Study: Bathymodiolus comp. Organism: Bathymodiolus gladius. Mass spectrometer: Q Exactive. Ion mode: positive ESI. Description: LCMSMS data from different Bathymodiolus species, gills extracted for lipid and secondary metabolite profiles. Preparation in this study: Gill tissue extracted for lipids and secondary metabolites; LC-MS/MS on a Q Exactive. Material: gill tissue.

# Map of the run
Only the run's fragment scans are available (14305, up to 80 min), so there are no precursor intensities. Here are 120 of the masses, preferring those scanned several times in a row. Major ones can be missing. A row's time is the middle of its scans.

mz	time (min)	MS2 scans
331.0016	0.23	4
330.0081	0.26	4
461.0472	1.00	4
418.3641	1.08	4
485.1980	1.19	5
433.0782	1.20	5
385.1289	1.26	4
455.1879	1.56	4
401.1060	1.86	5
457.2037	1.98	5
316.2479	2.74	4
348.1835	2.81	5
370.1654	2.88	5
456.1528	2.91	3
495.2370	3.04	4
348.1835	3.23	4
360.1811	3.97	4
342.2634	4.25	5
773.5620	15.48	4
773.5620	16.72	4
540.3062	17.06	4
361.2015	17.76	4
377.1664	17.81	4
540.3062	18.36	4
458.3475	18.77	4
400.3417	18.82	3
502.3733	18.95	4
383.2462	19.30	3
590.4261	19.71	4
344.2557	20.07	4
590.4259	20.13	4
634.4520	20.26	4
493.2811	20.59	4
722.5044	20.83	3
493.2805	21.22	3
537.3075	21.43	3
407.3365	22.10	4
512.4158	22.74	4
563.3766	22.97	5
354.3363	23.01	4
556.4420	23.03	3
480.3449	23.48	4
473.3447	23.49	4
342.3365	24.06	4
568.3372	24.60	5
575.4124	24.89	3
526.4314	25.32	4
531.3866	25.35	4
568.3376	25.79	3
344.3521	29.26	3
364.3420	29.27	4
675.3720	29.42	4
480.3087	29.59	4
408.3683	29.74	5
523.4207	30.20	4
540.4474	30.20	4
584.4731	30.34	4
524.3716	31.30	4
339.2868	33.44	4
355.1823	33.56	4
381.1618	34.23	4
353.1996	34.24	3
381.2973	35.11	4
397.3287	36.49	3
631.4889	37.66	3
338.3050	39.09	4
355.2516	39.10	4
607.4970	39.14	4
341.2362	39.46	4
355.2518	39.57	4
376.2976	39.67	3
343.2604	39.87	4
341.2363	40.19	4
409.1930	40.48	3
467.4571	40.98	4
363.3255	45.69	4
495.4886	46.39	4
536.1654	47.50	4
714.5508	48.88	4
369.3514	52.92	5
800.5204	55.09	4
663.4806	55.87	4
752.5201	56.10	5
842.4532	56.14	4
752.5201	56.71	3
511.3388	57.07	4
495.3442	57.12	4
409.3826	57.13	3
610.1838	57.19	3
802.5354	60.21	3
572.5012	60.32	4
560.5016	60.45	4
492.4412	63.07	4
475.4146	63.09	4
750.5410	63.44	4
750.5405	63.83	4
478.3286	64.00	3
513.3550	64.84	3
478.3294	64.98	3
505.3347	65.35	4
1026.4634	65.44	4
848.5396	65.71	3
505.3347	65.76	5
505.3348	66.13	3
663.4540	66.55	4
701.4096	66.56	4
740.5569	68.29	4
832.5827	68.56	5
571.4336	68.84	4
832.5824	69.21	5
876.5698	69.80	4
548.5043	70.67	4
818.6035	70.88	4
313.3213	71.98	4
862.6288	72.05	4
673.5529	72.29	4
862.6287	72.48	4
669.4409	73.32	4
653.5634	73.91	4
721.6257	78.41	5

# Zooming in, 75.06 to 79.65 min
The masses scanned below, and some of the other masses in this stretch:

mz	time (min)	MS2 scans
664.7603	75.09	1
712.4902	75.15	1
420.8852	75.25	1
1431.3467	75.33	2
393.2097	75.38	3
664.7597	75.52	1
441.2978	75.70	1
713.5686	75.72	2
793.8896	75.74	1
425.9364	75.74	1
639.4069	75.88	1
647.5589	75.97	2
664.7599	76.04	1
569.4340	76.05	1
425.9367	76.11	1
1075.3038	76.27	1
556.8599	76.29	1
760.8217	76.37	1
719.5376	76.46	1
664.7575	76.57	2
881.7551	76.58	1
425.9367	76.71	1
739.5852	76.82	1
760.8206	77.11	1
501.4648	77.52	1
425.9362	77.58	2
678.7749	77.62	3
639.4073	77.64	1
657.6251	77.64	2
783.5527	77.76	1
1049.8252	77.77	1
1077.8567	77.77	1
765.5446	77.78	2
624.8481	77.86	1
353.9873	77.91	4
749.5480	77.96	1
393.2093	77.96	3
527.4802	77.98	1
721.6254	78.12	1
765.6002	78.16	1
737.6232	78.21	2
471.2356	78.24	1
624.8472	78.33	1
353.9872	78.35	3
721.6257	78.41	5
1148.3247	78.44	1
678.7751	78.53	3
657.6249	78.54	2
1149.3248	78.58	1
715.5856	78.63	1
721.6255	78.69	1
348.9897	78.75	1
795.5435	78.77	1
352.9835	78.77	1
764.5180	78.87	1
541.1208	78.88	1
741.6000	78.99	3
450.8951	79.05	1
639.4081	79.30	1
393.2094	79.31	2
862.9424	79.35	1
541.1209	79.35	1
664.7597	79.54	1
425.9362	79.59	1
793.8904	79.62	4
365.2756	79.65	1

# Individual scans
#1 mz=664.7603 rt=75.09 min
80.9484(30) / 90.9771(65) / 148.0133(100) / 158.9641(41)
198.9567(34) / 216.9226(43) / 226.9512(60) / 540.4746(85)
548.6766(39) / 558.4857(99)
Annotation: Reads as inorganic or metal-containing ion. (p = 0.80)

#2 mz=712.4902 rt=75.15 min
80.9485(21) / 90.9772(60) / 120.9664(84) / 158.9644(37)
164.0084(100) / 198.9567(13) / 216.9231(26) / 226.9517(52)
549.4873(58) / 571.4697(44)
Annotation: Likely formula C37H72NO8P ([M+Na]+, ion C37H72NNaO8P+). Some main peaks are unassigned, so the spectrum may be mixed.

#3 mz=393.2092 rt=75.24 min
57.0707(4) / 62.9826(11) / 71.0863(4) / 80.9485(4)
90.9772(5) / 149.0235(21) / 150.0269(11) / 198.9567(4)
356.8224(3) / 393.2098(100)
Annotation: By mass alone: 149.0235 C8H5O3+, 71.0863 C5H11+.

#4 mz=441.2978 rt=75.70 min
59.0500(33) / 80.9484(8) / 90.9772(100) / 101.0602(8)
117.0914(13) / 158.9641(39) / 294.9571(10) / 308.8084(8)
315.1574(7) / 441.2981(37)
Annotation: Ion formula probably C26H42NaO4+. The call may need more than this one scan. Some main peaks are unassigned, so the spectrum may be mixed.

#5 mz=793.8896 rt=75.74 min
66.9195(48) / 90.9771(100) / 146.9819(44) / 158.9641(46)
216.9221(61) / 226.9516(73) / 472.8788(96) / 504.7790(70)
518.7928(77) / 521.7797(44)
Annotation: No annotation.

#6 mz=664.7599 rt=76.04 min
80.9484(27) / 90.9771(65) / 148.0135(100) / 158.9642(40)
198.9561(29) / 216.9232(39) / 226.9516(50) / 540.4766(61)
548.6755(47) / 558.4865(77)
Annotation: Reads as inorganic or metal-containing ion. (p = 0.80)

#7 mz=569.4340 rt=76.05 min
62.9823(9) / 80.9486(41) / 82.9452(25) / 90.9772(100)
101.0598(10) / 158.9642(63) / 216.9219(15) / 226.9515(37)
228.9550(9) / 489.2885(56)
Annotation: By mass alone: 101.0598 C5H9O2+.

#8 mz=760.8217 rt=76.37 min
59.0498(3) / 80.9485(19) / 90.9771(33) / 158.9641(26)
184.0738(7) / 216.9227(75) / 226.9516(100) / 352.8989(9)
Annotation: Reads as salt cluster ion (C10H10O20ClNa12+). (p = 0.74)

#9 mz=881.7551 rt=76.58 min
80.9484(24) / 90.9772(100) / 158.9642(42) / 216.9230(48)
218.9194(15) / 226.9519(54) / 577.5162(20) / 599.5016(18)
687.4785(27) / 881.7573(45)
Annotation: Not annotated.

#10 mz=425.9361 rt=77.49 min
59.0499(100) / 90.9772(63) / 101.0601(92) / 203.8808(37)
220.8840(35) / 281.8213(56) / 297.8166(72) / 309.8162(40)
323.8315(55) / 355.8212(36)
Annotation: Reads as inorganic or metal-containing ion. (p = 0.80)

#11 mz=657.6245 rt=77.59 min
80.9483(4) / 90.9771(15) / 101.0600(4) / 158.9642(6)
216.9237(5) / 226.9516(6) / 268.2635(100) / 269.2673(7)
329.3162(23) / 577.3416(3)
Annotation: Ion formula probably C38H81N4O4+. (p = 0.87)

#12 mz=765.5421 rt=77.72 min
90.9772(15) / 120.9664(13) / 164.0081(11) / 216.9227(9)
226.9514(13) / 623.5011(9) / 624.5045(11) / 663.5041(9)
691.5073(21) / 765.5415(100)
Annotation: Not annotated.

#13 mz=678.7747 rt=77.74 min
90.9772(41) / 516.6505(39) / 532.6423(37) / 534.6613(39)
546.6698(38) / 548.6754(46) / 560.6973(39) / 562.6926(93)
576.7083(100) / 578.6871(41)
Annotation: Reads as inorganic or metal-containing ion. (p = 0.80)

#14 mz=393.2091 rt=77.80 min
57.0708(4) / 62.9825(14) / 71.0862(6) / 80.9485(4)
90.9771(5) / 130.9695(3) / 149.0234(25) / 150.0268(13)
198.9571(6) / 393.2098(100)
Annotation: By mass alone: 149.0234 C8H5O3+, 71.0862 C5H11+.

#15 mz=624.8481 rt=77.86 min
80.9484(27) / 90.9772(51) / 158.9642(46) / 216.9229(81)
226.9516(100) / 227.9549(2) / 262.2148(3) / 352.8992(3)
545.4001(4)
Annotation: Reads as inorganic or metal-containing ion. (p = 0.80)

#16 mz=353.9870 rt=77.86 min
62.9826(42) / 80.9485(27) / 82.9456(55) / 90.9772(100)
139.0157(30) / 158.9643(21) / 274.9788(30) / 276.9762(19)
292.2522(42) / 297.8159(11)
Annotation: Reads as inorganic or metal-containing ion. (p = 0.80)

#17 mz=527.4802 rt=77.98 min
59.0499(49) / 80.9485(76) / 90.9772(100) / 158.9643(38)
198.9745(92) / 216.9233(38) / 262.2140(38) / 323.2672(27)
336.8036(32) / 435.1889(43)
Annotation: No annotation.

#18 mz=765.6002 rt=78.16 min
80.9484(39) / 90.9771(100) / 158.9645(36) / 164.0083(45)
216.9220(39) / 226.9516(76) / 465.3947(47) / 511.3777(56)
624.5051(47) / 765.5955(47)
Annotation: Ion formula probably C47H82NaO6+.

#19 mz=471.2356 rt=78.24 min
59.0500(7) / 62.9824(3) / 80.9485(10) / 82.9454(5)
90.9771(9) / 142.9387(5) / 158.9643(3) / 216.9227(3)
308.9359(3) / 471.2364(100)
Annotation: Not annotated.

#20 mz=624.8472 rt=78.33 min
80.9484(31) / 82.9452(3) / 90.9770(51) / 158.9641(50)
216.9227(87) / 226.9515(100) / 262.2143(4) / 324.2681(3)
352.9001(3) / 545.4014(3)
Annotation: Reads as inorganic or metal-containing ion. (p = 0.80)

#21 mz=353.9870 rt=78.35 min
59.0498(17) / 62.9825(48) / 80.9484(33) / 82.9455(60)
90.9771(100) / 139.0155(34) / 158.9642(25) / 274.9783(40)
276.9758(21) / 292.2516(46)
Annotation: Reads as inorganic or metal-containing ion. (p = 0.80)

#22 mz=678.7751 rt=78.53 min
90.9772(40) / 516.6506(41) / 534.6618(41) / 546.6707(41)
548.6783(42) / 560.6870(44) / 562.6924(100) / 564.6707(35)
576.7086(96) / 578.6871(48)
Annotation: Reads as inorganic or metal-containing ion. (p = 0.80)

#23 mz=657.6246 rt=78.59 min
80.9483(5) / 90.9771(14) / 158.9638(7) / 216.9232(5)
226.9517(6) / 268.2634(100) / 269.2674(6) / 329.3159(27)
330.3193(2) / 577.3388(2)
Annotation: Ion formula probably C38H81N4O4+. (p = 0.87)

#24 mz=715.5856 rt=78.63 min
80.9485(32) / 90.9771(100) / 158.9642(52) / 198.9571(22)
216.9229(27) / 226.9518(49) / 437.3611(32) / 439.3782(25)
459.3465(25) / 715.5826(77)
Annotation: Unassigned.

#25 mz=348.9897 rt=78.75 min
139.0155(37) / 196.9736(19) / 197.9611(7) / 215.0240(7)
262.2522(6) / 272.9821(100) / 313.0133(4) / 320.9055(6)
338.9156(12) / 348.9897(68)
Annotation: Tris(1-chloro-2-propyl)phosphate, C9H18Cl3O4P, [M+Na]+, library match (level 2). SMILES CC(CCl)OP(=O)(OC(C)CCl)OC(C)CCl. (Organic acids and derivatives / Organic phosphoric acids and derivatives).
Fragment ions:
348.9897 = precursor
272.9821 = C6H13Cl2NaO4P+ (C3H5Cl lost)

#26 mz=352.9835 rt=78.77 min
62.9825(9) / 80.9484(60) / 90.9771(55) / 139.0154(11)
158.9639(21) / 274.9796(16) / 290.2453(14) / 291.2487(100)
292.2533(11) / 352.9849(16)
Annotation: Reads as inorganic or metal-containing ion. (p = 0.80)

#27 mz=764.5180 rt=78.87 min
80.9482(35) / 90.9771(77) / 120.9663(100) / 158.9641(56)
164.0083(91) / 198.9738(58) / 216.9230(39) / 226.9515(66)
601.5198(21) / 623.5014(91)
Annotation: Composition C41H76NNaO8P+; not identified further. Some main peaks are unassigned, so the spectrum may be mixed.

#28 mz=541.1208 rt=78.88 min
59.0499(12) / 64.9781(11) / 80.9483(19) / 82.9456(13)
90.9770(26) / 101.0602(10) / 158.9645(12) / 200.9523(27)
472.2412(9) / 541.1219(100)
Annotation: By mass alone: 101.0602 C5H9O2+.

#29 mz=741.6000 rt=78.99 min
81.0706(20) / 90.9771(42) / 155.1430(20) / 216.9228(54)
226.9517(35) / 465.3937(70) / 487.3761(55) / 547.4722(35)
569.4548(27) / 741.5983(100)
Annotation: By mass alone: 81.0706 C6H9+.

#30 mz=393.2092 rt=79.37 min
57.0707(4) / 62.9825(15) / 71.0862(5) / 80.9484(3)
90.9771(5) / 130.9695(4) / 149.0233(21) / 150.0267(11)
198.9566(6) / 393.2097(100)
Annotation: By mass alone: 149.0233 C8H5O3+, 71.0862 C5H11+.

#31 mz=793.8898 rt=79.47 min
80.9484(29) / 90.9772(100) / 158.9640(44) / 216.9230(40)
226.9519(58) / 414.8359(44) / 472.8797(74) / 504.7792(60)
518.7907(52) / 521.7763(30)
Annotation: Unknown.

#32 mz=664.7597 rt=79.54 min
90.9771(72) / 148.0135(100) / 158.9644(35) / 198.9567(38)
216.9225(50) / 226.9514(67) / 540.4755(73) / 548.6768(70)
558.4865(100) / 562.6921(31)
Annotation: Reads as inorganic or metal-containing ion. (p = 0.80)

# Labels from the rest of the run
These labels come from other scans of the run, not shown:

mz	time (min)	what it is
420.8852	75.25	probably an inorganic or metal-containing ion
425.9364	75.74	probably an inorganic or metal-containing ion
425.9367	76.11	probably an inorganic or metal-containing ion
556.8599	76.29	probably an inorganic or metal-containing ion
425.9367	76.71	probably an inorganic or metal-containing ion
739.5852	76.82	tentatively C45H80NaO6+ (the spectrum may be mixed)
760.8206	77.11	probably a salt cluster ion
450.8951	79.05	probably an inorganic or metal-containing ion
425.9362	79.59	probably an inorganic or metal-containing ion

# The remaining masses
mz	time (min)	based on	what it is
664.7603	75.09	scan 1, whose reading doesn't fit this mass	unlabelled
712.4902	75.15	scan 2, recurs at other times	probably C37H72NO8P [M+Na]+ (the spectrum may be mixed) (perhaps background, or a peak's tail)
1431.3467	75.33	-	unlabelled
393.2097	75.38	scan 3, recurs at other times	unlabelled (perhaps background, or a peak's tail)
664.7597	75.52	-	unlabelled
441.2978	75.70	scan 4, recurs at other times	tentatively C26H42NaO4+ (the spectrum may be mixed) (perhaps background, or a peak's tail)
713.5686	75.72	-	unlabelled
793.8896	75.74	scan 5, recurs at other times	unlabelled (perhaps background, or a peak's tail)
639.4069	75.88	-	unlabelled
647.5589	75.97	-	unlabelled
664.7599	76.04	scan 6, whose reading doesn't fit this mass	unlabelled
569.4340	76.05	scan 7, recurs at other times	unlabelled (perhaps background, or a peak's tail)
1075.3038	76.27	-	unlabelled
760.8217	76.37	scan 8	probably a salt cluster ion
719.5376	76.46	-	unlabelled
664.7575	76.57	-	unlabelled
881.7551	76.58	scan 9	unlabelled
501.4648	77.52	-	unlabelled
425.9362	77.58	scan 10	probably an inorganic or metal-containing ion
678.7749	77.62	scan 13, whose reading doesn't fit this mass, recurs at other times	unlabelled (perhaps background, or a peak's tail)
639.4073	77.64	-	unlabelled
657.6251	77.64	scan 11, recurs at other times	tentatively C38H81N4O4+ (perhaps background, or a peak's tail)
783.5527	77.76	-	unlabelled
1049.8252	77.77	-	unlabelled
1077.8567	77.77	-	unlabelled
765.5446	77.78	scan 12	unlabelled
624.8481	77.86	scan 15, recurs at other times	probably an inorganic or metal-containing ion (perhaps background, or a peak's tail)
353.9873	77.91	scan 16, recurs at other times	probably an inorganic or metal-containing ion (perhaps background, or a peak's tail)
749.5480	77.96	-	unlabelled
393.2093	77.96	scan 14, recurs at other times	unlabelled (perhaps background, or a peak's tail)
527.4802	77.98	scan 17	unlabelled
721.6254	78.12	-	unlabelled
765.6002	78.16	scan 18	tentatively C47H82NaO6+
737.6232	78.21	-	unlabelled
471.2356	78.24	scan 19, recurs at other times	unlabelled (perhaps background, or a peak's tail)
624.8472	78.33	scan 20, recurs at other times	probably an inorganic or metal-containing ion (perhaps background, or a peak's tail)
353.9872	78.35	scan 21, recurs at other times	probably an inorganic or metal-containing ion (perhaps background, or a peak's tail)
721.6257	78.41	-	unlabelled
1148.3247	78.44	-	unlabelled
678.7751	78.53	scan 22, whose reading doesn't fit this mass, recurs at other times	unlabelled (perhaps background, or a peak's tail)
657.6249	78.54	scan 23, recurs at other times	tentatively C38H81N4O4+ (perhaps background, or a peak's tail)
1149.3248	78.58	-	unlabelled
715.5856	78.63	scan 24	unlabelled
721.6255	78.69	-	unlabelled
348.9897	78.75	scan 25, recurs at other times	putatively Tris(1-chloro-2-propyl)phosphate, C9H18Cl3O4P [M+Na]+, usually a lab contaminant (perhaps background, or a peak's tail)
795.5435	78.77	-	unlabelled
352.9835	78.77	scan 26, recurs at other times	probably an inorganic or metal-containing ion (perhaps background, or a peak's tail)
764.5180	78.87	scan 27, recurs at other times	probably C41H76NNaO8P+ (the spectrum may be mixed) (perhaps background, or a peak's tail)
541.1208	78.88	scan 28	unlabelled
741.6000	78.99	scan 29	unlabelled
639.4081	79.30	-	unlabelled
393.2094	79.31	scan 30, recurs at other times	unlabelled (perhaps background, or a peak's tail)
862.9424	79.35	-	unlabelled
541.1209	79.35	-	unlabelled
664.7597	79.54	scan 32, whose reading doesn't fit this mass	unlabelled
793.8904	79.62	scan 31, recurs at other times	unlabelled (perhaps background, or a peak's tail)
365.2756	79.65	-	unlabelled